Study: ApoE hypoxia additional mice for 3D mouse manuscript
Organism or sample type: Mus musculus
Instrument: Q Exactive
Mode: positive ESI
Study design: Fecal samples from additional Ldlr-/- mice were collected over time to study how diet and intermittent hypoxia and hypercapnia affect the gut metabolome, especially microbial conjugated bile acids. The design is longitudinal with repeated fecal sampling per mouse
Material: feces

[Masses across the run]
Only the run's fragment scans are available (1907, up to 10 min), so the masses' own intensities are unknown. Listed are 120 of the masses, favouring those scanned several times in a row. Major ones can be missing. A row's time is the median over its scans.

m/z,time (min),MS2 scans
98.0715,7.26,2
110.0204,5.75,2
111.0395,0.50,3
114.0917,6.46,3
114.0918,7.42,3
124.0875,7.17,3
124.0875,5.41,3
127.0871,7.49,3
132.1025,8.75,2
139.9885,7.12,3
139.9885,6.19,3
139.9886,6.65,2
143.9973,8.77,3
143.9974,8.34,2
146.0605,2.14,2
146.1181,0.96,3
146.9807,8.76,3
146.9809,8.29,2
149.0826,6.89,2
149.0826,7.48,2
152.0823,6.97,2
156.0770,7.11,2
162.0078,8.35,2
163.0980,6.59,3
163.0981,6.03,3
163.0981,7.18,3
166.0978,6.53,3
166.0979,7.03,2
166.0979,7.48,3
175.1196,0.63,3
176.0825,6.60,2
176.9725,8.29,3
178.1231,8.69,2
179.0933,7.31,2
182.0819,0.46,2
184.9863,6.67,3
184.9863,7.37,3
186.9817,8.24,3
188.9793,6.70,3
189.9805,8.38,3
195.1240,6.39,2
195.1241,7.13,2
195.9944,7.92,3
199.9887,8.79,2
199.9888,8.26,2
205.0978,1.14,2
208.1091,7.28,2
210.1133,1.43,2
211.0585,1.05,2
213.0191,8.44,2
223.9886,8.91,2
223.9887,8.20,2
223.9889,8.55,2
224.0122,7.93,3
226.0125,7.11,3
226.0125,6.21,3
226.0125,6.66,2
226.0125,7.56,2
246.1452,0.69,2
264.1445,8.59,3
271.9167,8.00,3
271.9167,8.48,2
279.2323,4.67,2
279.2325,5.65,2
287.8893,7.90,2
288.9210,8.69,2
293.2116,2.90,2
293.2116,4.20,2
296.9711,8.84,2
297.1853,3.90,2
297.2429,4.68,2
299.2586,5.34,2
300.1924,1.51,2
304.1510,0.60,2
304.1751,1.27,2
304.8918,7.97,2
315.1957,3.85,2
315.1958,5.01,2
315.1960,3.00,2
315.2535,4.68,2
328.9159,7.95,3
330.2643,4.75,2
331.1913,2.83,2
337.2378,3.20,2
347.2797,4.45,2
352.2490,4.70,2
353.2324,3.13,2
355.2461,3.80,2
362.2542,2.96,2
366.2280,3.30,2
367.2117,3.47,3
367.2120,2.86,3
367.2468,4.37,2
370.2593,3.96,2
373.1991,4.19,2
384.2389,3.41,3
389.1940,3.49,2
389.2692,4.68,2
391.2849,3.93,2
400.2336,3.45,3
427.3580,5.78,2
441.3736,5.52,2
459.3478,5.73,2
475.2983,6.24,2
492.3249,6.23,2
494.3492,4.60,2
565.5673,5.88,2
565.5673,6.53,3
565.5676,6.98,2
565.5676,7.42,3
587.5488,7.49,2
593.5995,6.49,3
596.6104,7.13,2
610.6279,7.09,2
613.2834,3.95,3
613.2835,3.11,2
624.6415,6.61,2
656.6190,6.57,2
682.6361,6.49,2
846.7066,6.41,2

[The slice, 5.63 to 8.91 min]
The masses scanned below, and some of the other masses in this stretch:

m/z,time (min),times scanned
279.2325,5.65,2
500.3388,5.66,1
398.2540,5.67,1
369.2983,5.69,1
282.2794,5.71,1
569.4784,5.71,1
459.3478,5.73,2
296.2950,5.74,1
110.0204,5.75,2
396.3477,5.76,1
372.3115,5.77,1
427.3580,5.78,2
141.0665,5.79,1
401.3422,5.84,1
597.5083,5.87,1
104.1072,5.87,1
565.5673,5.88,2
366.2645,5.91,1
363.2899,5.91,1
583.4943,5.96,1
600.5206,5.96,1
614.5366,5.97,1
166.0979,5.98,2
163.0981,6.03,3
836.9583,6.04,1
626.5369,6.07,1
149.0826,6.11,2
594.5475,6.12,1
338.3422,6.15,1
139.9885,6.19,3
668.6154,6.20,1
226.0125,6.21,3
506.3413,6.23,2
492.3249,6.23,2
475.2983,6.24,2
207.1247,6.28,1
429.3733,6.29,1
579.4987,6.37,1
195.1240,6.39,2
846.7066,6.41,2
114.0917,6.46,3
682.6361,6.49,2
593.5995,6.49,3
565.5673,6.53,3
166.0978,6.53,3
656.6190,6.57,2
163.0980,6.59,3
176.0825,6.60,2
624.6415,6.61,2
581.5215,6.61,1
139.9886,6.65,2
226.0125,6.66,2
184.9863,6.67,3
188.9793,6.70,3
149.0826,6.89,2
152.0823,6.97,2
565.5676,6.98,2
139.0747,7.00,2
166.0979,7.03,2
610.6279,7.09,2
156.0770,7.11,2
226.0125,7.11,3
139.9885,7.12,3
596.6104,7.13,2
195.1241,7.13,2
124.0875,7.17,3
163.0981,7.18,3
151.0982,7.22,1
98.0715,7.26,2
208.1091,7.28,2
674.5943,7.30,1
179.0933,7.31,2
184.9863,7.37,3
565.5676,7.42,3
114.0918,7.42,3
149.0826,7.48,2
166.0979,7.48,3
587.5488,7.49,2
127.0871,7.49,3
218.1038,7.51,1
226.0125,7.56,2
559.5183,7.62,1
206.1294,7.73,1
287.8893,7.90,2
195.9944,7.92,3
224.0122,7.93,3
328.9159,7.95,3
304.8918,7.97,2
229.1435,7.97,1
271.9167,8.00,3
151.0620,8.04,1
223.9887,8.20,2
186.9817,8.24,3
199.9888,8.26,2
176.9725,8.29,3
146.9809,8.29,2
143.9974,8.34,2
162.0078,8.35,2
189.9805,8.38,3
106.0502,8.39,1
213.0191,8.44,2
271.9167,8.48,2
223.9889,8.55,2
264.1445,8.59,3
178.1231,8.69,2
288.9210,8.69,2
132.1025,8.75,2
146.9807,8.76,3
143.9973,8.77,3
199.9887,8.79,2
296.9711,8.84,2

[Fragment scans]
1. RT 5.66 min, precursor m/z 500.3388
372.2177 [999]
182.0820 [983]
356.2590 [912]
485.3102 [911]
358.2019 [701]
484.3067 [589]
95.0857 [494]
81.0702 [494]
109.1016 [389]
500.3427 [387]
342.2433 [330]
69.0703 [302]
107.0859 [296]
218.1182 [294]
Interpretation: Low-mass fragments fit 109.1016 C8H13+, 107.0859 C8H11+, 95.0857 C7H11+, 81.0702 C6H9+, 69.0703 C5H9+. Ranked ion formulas (unconfirmed): C30H46NO5+, score 0.45.

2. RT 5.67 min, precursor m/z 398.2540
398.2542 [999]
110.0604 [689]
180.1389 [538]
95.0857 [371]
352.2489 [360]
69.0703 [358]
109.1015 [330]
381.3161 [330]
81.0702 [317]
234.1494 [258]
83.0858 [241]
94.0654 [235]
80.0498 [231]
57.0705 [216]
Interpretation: The ion is C21H36NO6+. Confidence 0.97.
Fragment ions: 57.0705: C4H9+; 69.0703: C5H9+; 80.0498: C5H6N+; 81.0702: C6H9+; 83.0858: C6H11+; 94.0654: C6H8N+; 95.0857: C7H11+; 109.1015: C8H13+; 110.0604: C6H8NO+; 180.1389: C11H18NO+; 234.1494: C14H20NO2+ loss of C7H16O4; 352.2489: C20H34NO4+ loss of CH2O2; 398.2542: C21H36NO6+ precursor

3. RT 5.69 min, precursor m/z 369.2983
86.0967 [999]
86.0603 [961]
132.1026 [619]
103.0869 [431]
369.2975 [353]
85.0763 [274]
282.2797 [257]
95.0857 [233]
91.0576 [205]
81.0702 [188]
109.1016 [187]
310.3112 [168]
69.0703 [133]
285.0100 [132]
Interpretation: Low-mass fragments fit 132.1026 C6H14NO2+, 109.1016 C8H13+, 103.0869 C4H11N2O+, 95.0857 C7H11+, 86.0967 C5H12N+, 86.0603 C4H8NO+, 85.0763 C4H9N2+, 81.0702 C6H9+, 69.0703 C5H9+.

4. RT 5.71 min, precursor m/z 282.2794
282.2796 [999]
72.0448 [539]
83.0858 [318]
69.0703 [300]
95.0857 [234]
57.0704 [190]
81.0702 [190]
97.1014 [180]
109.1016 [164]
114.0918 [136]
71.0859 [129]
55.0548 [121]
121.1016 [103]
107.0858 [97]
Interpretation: The ion is C18H36NO+. Confidence 1.00.
Fragment ions: 55.0548: C4H7+; 57.0704: C4H9+; 69.0703: C5H9+; 71.0859: C5H11+; 72.0448: C3H6NO+; 81.0702: C6H9+; 83.0858: C6H11+ loss of C12H25NO; 95.0857: C7H11+ loss of C11H25NO; 97.1014: C7H13+ loss of C11H23NO; 107.0858: C8H11+; 109.1016: C8H13+ loss of C10H23NO; 114.0918: C6H12NO+ loss of C12H24; 282.2796: C18H36NO+ precursor

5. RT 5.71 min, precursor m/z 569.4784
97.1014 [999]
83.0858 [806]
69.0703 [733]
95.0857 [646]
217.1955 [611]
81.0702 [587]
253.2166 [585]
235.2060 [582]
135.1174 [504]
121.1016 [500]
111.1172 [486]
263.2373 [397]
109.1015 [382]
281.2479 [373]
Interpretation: Tentative composition C34H65O6+. Confidence 0.85.
Fragment ions: 69.0703: C5H9+; 81.0702: C6H9+; 83.0858: C6H11+; 95.0857: C7H11+; 97.1014: C7H13+; 109.1015: C8H13+; 111.1172: C8H15+; 135.1174: C10H15+; 217.1955: C16H25+; 235.2060: C16H27O+; 253.2166: C16H29O2+; 263.2373: C18H31O+; 281.2479: C18H33O2+

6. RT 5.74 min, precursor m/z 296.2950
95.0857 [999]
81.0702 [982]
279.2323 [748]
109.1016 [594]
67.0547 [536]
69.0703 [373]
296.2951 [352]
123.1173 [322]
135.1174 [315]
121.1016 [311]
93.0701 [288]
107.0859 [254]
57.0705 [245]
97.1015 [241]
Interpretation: Tentative composition C19H38NO+. A better scan would help confirm this. Confidence 0.89.
Fragment ions: 57.0705: C4H9+; 67.0547: C5H7+; 69.0703: C5H9+; 81.0702: C6H9+; 93.0701: C7H9+; 95.0857: C7H11+; 97.1015: C7H13+ loss of C12H25NO; 107.0859: C8H11+; 109.1016: C8H13+ loss of C11H25NO; 123.1173: C9H15+ loss of C10H23NO; 135.1174: C10H15+; 296.2951: C19H38NO+ precursor

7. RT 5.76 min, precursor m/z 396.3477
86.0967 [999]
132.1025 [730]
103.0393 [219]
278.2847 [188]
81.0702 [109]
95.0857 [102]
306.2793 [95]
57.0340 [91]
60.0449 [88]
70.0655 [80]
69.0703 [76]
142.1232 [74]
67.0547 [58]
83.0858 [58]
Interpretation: Ion C24H46NO3+, likely [M+H]+ of C24H45NO3; structure open. Confidence 0.91.
Fragment ions: 57.0340: C3H5O+; 60.0449: C2H6NO+; 67.0547: C5H7+; 69.0703: C5H9+; 70.0655: C4H8N+; 81.0702: C6H9+; 83.0858: C6H11+; 86.0967: C5H12N+; 95.0857: C7H11+; 103.0393: C4H7O3+; 132.1025: C6H14NO2+; 142.1232: C8H16NO+; 278.2847: C19H36N+ loss of C5H10O3; 306.2793: C20H36NO+ loss of C4H10O2

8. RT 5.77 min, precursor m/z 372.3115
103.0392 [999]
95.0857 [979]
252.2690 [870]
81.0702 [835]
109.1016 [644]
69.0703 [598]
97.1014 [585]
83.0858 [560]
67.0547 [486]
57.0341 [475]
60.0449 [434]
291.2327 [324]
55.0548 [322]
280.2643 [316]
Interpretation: Tentative composition C21H42NO4+. Confidence 0.59.
Fragment ions: 55.0548: C4H7+; 57.0341: C3H5O+; 60.0449: C2H6NO+; 67.0547: C5H7+; 69.0703: C5H9+; 81.0702: C6H9+; 83.0858: C6H11+; 95.0857: C7H11+; 97.1014: C7H13+; 103.0392: C4H7O3+; 109.1016: C8H13+; 252.2690: C17H34N+ loss of C4H8O4; 280.2643: C18H34NO+ loss of C3H8O3; 291.2327: C19H31O2+

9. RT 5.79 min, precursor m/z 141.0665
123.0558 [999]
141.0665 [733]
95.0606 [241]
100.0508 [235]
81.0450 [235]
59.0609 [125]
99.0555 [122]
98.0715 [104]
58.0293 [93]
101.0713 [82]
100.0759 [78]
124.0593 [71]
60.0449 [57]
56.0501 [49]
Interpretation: [M+H]+ of C6H8N2O2; a weak lead is imidazole propionate, O=C(O)CCc1c[nH]cn1 or something close to it. Confidence 0.52.
Possible structures for C6H8N2O2 [M+H]+ (probability): imidazole propionate, O=C(O)CCc1c[nH]cn1 0.43; 2-(1,2-dihydropyrazin-2-yl)acetic acid, O=C(O)CC1C=NC=CN1 0.05; none of these 0.52
Fragment ions: 56.0501: C3H6N+ loss of C3H3NO2; 58.0293: C2H4NO+ loss of C4H5NO; 59.0609: C2H7N2+ loss of C4H2O2; 60.0449: C2H6NO+ loss of C4H3NO; 81.0450: C4H5N2+ loss of C2H4O2; 95.0606: C5H7N2+ loss of CH2O2; 99.0555: C4H7N2O+ loss of C2H2O; 123.0558: C6H7N2O+ loss of H2O; 141.0665: C6H9N2O2+ precursor

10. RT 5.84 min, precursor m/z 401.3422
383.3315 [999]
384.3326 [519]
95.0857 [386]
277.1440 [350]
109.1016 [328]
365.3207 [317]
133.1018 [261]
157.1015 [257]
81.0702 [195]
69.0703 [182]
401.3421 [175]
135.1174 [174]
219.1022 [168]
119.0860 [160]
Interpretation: Ion C27H45O2+, likely [M+H]+ of C27H44O2; structure open. Confidence 0.93.
Possible structures for C27H44O2 [M+H]+ (probability): cholesta-5,7-dien-3beta,25-diol, CC(CCCC(C)(C)O)C1CCC2C3=CC=C4CC(O)CCC4(C)C3CCC21C 0.05; alfacalcidol, C=C1C(=CC=C2CCCC3(C)C2CCC3C(C)CCCC(C)C)CC(O)CC1O 0.04; CC(C)CCCC(C)C1CCC2C3=C(C(=O)CC21C)C1(C)CCC(O)CC1CC3 0.04; none of these 0.87
Fragment ions: 69.0703: C5H9+; 81.0702: C6H9+; 95.0857: C7H11+; 109.1016: C8H13+; 119.0860: C9H11+; 133.1018: C10H13+; 135.1174: C10H15+; 157.1015: C12H13+; 365.3207: C27H41+ loss of 2 H2O; 383.3315: C27H43O+ loss of H2O; 401.3421: C27H45O2+ precursor

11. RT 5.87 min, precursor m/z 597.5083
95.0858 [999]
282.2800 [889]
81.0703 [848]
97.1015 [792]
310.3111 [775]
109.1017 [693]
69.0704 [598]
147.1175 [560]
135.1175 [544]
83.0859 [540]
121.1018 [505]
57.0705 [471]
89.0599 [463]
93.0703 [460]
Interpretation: The ion is C36H69O6+. Confidence 0.99.
Fragment ions: 57.0705: C4H9+; 69.0704: C5H9+; 81.0703: C6H9+; 83.0859: C6H11+; 93.0703: C7H9+; 95.0858: C7H11+; 97.1015: C7H13+; 109.1017: C8H13+; 135.1175: C10H15+; 147.1175: C11H15+

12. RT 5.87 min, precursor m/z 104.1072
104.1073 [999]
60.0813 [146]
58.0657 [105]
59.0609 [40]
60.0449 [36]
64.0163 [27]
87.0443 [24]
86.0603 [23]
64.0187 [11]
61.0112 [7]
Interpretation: [M]+ of C5H14NO; a weak lead is Choline, C[N+](C)(C)CCO or something close to it. Confidence 0.67.
Possible structures for C5H14NO [M]+ (probability): Choline, C[N+](C)(C)CCO 0.47; none of these 0.53
Fragment ions: 58.0657: C3H8N+ loss of C2H6O; 60.0449: C2H6NO+ loss of C3H8; 60.0813: C3H10N+ loss of C2H4O; 104.1073: C5H14NO+ precursor

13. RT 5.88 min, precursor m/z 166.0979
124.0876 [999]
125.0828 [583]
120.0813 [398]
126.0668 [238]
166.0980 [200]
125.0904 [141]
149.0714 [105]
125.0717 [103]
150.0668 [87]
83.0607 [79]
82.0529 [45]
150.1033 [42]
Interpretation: The ion is C8H12N3O+. Confidence 0.99.
Fragment ions: 83.0607: C4H7N2+ loss of C4H5NO; 124.0876: C6H10N3+ loss of C2H2O; 125.0717: C6H9N2O+ loss of C2H3N; 126.0668: C5H8N3O+ loss of C3H4; 149.0714: C8H9N2O+ loss of NH3; 150.0668: C7H8N3O+ loss of CH4; 166.0980: C8H12N3O+ precursor

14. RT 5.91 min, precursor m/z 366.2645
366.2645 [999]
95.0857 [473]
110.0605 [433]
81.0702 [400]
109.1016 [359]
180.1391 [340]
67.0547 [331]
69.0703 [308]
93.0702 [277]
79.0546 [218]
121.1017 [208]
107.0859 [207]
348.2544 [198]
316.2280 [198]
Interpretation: The ion is C21H36NO4+. Confidence 0.99.
Fragment ions: 67.0547: C5H7+; 69.0703: C5H9+; 79.0546: C6H7+; 81.0702: C6H9+; 93.0702: C7H9+; 95.0857: C7H11+; 107.0859: C8H11+; 109.1016: C8H13+; 110.0605: C6H8NO+; 180.1391: C11H18NO+ loss of C10H18O3; 316.2280: C20H30NO2+; 348.2544: C21H34NO3+ loss of H2O; 366.2645: C21H36NO4+ precursor

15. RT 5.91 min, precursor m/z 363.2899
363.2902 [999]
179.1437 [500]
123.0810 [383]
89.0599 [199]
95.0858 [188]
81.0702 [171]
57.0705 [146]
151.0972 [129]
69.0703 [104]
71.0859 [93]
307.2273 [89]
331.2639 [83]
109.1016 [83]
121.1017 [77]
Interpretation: The ion is C23H39O3+. Confidence 1.00.
Fragment ions: 57.0705: C4H9+; 69.0703: C5H9+; 71.0859: C5H11+; 81.0702: C6H9+; 95.0858: C7H11+; 109.1016: C8H13+; 123.0810: C8H11O+; 179.1437: C12H19O+ loss of C11H20O2; 307.2273: C19H31O3+ loss of C4H8; 331.2639: C22H35O2+ loss of CH4O; 363.2902: C23H39O3+ precursor

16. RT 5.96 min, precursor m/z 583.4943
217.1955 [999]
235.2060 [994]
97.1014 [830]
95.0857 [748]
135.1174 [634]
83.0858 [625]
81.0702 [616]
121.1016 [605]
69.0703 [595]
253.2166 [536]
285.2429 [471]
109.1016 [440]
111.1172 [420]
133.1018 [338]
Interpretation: The ion is C35H67O6+. This ion alone may not settle the call. Confidence 0.91.
Fragment ions: 69.0703: C5H9+; 81.0702: C6H9+; 83.0858: C6H11+; 95.0857: C7H11+; 97.1014: C7H13+; 109.1016: C8H13+; 111.1172: C8H15+; 133.1018: C10H13+; 135.1174: C10H15+; 217.1955: C16H25+; 235.2060: C16H27O+; 253.2166: C16H29O2+; 285.2429: C17H33O3+

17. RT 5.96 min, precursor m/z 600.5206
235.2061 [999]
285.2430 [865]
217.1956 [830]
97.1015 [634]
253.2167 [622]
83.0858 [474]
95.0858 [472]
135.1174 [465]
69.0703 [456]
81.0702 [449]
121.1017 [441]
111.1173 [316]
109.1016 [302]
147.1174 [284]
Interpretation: Ion C35H70NO6+, likely [M+NH4]+ of C35H66O6; structure open. Confidence 0.84.
Fragment ions: 69.0703: C5H9+; 81.0702: C6H9+; 83.0858: C6H11+; 95.0858: C7H11+; 97.1015: C7H13+; 109.1016: C8H13+; 111.1173: C8H15+; 135.1174: C10H15+; 147.1174: C11H15+; 217.1956: C16H25+; 235.2061: C16H27O+; 253.2167: C16H29O2+; 285.2430: C17H33O3+

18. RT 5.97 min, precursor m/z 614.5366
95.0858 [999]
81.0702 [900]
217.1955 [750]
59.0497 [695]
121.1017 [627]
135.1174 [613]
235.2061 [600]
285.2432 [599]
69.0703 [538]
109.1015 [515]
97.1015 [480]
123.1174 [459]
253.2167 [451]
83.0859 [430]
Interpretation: Ion C36H72NO6+, likely [M+NH4]+ of C36H68O6; structure open. Confidence 0.89.
Fragment ions: 59.0497: C3H7O+; 69.0703: C5H9+; 81.0702: C6H9+; 83.0859: C6H11+; 95.0858: C7H11+; 97.1015: C7H13+; 109.1015: C8H13+; 123.1174: C9H15+; 135.1174: C10H15+; 217.1955: C16H25+; 235.2061: C16H27O+; 253.2167: C16H29O2+; 285.2432: C17H33O3+

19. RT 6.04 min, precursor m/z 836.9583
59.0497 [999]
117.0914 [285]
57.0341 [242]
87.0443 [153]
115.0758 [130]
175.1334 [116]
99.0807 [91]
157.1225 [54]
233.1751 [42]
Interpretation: Low-mass fragments fit 157.1225 C9H17O2+, 117.0914 C6H13O2+, 115.0758 C6H11O2+, 99.0807 C6H11O+, 87.0443 C4H7O2+, 59.0497 C3H7O+, 57.0341 C3H5O+.

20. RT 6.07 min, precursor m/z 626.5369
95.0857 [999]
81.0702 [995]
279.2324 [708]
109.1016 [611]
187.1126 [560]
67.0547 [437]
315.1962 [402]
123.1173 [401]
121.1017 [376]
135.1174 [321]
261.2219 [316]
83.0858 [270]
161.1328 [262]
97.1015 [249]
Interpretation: Ion C37H72NO6+, likely [M+NH4]+ of C37H68O6; structure open. Confidence 0.96.
Possible structures for C37H68O6 [M+NH4]+ (probability): CCCCCCC(O)CC=CCCCCCCCC(=O)OCOC(=O)CCCCCCCC=CCC(O)CCCCCC 0.09; CCCCCC=CCC(O)CCCCCCCCC(=O)OCOC(=O)CCCCCCCCC(O)CC=CCCCCC 0.05; none of these 0.86
Fragment ions: 67.0547: C5H7+; 81.0702: C6H9+; 83.0858: C6H11+; 95.0857: C7H11+; 97.1015: C7H13+; 109.1016: C8H13+; 123.1173: C9H15+; 135.1174: C10H15+; 161.1328: C12H17+; 187.1126: C13H15O+; 261.2219: C18H29O+; 279.2324: C18H31O2+; 315.1962: C20H27O3+

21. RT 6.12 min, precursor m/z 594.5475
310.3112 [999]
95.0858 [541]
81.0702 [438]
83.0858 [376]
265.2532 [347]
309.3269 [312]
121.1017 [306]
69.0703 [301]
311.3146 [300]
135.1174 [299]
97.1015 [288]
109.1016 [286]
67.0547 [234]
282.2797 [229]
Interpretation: The ion is C37H72NO4+. Confidence 1.00.
Fragment ions: 67.0547: C5H7+; 69.0703: C5H9+; 81.0702: C6H9+; 83.0858: C6H11+; 95.0858: C7H11+; 97.1015: C7H13+; 109.1016: C8H13+; 135.1174: C10H15+; 265.2532: C18H33O+; 282.2797: C18H36NO+; 310.3112: C20H40NO+

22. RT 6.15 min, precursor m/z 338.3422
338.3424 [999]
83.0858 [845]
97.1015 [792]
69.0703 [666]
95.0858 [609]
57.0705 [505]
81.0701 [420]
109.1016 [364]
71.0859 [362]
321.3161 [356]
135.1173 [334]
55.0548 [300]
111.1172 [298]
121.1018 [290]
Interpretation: The ion is C22H44NO+. Confidence 1.00. Likely class: Fatty Acyls.
Fragment ions: 55.0548: C4H7+; 57.0705: C4H9+; 69.0703: C5H9+; 71.0859: C5H11+; 81.0701: C6H9+; 83.0858: C6H11+; 95.0858: C7H11+; 97.1015: C7H13+; 109.1016: C8H13+; 111.1172: C8H15+; 135.1173: C10H15+; 321.3161: C22H41O+ loss of NH3; 338.3424: C22H44NO+ precursor

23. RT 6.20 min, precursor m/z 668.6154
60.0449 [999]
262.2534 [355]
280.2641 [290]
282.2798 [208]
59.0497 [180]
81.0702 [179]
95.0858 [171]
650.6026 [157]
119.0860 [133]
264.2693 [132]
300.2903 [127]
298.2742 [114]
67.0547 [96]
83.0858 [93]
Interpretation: Low-mass fragments fit 119.0860 C9H11+, 95.0858 C7H11+, 83.0858 C6H11+, 81.0702 C6H9+, 67.0547 C5H7+, 60.0449 C2H6NO+, 59.0497 C3H7O+.

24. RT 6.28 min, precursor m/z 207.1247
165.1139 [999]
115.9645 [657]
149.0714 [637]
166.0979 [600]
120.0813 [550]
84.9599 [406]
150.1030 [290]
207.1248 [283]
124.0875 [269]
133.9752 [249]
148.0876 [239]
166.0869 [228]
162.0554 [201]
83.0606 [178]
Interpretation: The ion is C10H15N4O+. This ion alone may not settle the call. Confidence 0.95.
Fragment ions: 83.0606: C4H7N2+ loss of C6H8N2O; 120.0813: C8H10N+ loss of C2H5N3O; 124.0875: C6H10N3+ loss of C4H5NO; 148.0876: C8H10N3+ loss of C2H5NO; 149.0714: C8H9N2O+ loss of C2H6N2; 150.1030: C8H12N3+ loss of C2H3NO; 165.1139: C8H13N4+ loss of C2H2O; 166.0979: C8H12N3O+ loss of C2H3N; 207.1248: C10H15N4O+ precursor

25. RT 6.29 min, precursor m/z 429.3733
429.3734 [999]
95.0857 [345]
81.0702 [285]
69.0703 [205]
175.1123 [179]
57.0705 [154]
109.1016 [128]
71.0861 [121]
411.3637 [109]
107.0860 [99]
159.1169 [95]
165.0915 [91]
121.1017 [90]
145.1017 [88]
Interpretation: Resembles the [M+H-H2O]+ spectrum of cholestan-6-oxo-3,5-diol (LMST01010126) (CC(C)CCCC(C)C1CCC2C3CC(=O)C4(O)CC(O)CCC4(C)C3CCC12C, m/z 401.3414); the precursor differs by +C2H4. That gives C29H49O2+. The formula is firmer than the structure.
Fragment ions: 57.0705: C4H9+; 69.0703: C5H9+; 71.0861: C5H11+; 81.0702: C6H9+; 95.0857: C7H11+; 107.0860: C8H11+; 109.1016: C8H13+; 145.1017: C11H13+; 159.1169: C12H15+; 175.1123: C12H15O+; 411.3637: C29H47O+ loss of H2O; 429.3734: C29H49O2+ precursor

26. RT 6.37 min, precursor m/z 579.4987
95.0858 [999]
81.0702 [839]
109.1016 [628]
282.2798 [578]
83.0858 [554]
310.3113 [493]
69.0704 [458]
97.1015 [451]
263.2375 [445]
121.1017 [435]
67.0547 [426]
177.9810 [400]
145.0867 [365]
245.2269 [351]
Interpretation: Low-mass fragments fit 145.0867 C7H13O3+, 109.1016 C8H13+, 97.1015 C7H13+, 95.0858 C7H11+, 83.0858 C6H11+, 81.0702 C6H9+, 69.0704 C5H9+, 67.0547 C5H7+.

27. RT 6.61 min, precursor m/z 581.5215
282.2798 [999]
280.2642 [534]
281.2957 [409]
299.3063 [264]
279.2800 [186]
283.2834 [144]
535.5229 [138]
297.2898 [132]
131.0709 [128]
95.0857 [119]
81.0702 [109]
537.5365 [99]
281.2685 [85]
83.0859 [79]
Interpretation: Low-mass fragments fit 131.0709 C6H11O3+, 95.0857 C7H11+, 83.0859 C6H11+, 81.0702 C6H9+.

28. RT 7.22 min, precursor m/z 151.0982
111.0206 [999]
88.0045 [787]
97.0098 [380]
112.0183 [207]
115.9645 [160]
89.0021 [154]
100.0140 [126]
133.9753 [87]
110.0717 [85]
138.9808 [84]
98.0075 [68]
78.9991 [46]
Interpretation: Tentative composition C7H11N4+. The call may need more than this one scan. Some main peaks are unassigned, so the spectrum may be mixed.

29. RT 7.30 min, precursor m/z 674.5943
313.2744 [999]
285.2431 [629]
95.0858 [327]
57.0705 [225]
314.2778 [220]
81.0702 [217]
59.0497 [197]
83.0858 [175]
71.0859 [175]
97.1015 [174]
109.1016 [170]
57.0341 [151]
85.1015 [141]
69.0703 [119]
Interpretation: Ion C39H80NO7+, likely [M+NH4]+ of C39H76O7; structure open. Confidence 0.71.
Fragment ions: 57.0341: C3H5O+; 57.0705: C4H9+; 59.0497: C3H7O+; 69.0703: C5H9+; 71.0859: C5H11+; 81.0702: C6H9+; 83.0858: C6H11+; 85.1015: C6H13+; 95.0858: C7H11+; 97.1015: C7H13+; 109.1016: C8H13+; 285.2431: C17H33O3+; 313.2744: C19H37O3+

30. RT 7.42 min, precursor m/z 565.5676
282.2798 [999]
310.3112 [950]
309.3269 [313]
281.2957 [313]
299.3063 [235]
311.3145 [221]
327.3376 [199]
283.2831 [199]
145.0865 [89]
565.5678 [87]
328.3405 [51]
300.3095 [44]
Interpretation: [M+H]+ of C36H72N2O2; probably N-[2-(hexadecanoylamino)ethyl]octadecanamide, CCCCCCCCCCCCCCCCCC(=O)NCCNC(=O)CCCCCCCCCCCCCCC or a near isomer. Confidence 0.73.
Fragment ions: 281.2957: C18H37N2+; 282.2798: C18H36NO+; 299.3063: C18H39N2O+; 309.3269: C20H41N2+; 310.3112: C20H40NO+; 327.3376: C20H43N2O+; 565.5678: C36H73N2O2+ precursor

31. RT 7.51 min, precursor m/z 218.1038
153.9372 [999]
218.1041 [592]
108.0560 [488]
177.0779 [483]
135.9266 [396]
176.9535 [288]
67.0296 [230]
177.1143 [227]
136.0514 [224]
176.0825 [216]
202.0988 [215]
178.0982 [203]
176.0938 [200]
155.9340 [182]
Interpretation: Neutral losses: C2H2O to 176.0938. Low-mass fragments fit 108.0560 C5H6N3+, 67.0296 C3H3N2+.

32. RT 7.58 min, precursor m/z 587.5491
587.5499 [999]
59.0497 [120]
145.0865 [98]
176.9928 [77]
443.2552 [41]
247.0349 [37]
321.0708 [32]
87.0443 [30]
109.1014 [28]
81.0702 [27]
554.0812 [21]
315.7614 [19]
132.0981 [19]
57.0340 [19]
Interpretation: Comes out with scan 30, and together they fit one molecule, C36H72N2O2, as [M+H]+ there and [M+Na]+ here. So this ion is probably C36H72N2NaO2+.

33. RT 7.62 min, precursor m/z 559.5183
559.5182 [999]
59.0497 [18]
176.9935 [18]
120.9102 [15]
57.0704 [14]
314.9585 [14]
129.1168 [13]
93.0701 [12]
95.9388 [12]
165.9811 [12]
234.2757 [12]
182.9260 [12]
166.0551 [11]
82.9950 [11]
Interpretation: The ion is C34H68N2NaO2+. This ion alone may not settle the call.

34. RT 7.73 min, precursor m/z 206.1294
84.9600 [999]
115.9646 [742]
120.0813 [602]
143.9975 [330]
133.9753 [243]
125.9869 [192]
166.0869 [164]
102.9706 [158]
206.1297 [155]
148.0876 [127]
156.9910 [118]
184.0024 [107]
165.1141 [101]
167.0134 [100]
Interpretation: Low-mass fragments fit 165.1141 C8H13N4+, 148.0876 C8H10N3+, 120.0813 C8H10N+.

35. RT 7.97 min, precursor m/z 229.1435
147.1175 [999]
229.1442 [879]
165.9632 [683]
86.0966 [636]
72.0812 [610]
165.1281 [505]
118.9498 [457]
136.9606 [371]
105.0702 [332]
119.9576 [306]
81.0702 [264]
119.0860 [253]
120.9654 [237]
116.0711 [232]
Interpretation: Neutral losses: CH2O2 + H2O to 165.1281. Low-mass fragments fit 165.1281 C11H17O+, 86.0966 C5H12N+, 81.0702 C6H9+, 72.0812 C4H10N+.

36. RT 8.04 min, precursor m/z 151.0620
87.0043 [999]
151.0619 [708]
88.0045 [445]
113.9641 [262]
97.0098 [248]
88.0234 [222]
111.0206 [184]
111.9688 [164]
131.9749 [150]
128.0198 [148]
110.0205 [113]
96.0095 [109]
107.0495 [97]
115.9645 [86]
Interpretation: Tentative composition C5H12NO2S+. The selected precursor is its M+1 isotope peak.

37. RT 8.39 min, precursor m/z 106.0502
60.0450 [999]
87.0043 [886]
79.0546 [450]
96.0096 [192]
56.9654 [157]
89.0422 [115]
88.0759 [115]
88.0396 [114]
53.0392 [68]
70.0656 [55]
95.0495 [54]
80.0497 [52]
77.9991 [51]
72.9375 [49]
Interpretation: Likely SERINE, NC(CO)C(=O)O (C3H7NO3, [M+H]+). Some main peaks are unassigned, so the spectrum may be mixed.

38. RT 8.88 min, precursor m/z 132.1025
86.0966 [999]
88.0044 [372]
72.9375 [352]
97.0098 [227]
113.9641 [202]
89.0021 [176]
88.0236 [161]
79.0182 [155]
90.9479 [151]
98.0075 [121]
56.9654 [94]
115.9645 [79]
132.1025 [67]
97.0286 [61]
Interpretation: Ion C6H14NO2+, likely [M+H]+ of C6H13NO2; structure open. Some main peaks are unassigned, so the spectrum may be mixed.

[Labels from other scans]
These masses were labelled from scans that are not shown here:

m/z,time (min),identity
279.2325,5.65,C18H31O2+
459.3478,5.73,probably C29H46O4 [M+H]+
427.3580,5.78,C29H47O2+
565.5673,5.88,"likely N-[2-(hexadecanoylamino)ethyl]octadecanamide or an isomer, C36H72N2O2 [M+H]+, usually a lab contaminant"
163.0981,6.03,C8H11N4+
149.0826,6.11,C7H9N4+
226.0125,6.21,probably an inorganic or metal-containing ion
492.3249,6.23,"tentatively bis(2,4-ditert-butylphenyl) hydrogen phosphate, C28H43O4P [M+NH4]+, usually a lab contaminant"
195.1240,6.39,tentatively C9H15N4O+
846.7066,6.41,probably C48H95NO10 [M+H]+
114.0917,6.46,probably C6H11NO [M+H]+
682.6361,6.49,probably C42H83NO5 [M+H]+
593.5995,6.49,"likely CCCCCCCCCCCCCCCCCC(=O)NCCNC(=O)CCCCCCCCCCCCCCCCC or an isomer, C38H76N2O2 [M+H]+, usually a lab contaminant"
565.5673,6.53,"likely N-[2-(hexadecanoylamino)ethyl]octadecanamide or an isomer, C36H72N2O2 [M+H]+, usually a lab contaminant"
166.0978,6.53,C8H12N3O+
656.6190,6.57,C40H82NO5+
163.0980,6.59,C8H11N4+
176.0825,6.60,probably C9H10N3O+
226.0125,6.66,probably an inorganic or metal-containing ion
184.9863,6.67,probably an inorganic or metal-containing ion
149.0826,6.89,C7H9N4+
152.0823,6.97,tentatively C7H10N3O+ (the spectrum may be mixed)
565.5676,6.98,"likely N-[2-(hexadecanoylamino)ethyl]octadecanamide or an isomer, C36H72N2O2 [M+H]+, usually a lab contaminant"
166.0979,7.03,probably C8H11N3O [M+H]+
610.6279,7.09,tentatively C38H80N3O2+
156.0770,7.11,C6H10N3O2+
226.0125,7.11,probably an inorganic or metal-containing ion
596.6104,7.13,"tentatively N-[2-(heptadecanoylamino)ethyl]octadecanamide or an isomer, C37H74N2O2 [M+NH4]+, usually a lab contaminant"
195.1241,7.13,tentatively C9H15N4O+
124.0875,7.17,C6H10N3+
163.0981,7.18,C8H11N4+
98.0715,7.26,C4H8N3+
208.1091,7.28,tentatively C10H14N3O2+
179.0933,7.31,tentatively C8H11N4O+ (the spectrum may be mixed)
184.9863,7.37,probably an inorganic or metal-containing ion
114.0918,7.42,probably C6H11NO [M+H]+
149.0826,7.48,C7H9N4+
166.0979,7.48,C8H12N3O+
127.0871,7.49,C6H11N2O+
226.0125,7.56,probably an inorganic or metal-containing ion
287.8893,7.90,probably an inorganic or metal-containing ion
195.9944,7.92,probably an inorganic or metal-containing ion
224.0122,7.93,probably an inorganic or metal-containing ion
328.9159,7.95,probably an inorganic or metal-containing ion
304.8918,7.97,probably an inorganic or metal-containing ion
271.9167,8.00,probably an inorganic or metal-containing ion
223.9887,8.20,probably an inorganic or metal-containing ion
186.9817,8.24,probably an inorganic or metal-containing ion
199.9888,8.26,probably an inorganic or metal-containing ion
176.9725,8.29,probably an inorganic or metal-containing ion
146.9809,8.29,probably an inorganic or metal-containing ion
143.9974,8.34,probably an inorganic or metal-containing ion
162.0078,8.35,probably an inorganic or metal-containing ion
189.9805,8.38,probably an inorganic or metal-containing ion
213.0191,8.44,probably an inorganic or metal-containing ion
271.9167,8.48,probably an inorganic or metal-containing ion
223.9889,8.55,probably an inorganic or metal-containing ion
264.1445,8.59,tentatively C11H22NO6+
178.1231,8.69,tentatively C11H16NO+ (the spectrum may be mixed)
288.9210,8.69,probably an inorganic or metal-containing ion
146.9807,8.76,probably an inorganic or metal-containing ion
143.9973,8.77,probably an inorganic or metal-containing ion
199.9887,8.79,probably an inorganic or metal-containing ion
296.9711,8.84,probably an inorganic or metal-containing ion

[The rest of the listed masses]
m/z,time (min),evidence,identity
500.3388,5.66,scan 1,unlabelled
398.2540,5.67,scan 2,C21H36NO6+
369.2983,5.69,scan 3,unlabelled
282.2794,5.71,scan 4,C18H36NO+
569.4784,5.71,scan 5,tentatively C34H65O6+
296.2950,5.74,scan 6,tentatively C19H38NO+
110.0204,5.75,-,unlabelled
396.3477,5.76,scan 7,probably C24H45NO3 [M+H]+
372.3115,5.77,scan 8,tentatively C21H42NO4+
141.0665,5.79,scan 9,"tentatively imidazole propionate or an isomer, C6H8N2O2 [M+H]+"
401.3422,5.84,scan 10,probably C27H44O2 [M+H]+
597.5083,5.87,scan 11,C36H69O6+
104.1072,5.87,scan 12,"tentatively Choline or an isomer, C5H14NO [M]+"
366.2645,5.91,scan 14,C21H36NO4+
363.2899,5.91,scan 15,C23H39O3+
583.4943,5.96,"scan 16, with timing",probably [M+H]+ of the molecule that gives 600.5206 (C35H66O6)
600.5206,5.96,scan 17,probably C35H66O6 [M+NH4]+
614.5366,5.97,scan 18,probably C36H68O6 [M+NH4]+
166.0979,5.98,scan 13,C8H12N3O+
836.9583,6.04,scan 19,unlabelled
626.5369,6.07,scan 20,probably C37H68O6 [M+NH4]+
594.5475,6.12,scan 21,C37H72NO4+
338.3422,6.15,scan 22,C22H44NO+
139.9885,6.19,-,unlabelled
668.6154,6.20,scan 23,unlabelled
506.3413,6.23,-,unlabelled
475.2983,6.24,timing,"probably [M+H]+ of the molecule that gives 492.3249 (C28H43O4P), usually a lab contaminant"
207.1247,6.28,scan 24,probably C10H15N4O+
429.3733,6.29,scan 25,C29H49O2+
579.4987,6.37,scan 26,unlabelled
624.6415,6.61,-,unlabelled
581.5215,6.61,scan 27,unlabelled
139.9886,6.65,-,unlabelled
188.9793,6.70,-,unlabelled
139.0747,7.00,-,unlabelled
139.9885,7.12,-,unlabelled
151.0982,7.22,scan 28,tentatively C7H11N4+ (the spectrum may be mixed)
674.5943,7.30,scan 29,probably C39H76O7 [M+NH4]+
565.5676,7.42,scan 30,"likely N-[2-(hexadecanoylamino)ethyl]octadecanamide or an isomer, C36H72N2O2 [M+H]+, usually a lab contaminant"
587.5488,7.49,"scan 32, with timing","probably [M+Na]+ of the molecule that gives 565.5676 (likely N-[2-(hexadecanoylamino)ethyl]octadecanamide or an isomer), usually a lab contaminant"
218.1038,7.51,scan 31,unlabelled
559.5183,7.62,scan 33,probably C34H68N2NaO2+
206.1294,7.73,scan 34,unlabelled
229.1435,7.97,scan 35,unlabelled
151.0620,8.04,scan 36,perhaps an isotope peak of C5H12NO2S+
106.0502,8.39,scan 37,"likely SERINE, C3H7NO3 [M+H]+ (the spectrum may be mixed)"
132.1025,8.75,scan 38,probably C6H13NO2 [M+H]+ (the spectrum may be mixed)

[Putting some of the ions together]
- At 5.96 min, 2 masses probably come from one molecule, C35H66O6: 600.5206 [M+NH4]+ and 583.4943 [M+H]+.
- At 6.23 min, 2 masses probably come from one molecule, tentatively bis(2,4-ditert-butylphenyl) hydrogen phosphate (C28H43O4P), usually a lab contaminant: 492.3249 [M+NH4]+ and 475.2983 [M+H]+.
- At 7.42 min, 2 masses probably come from one molecule, likely N-[2-(hexadecanoylamino)ethyl]octadecanamide or an isomer (C36H72N2O2), usually a lab contaminant: 565.5676 [M+H]+ and 587.5488 [M+Na]+.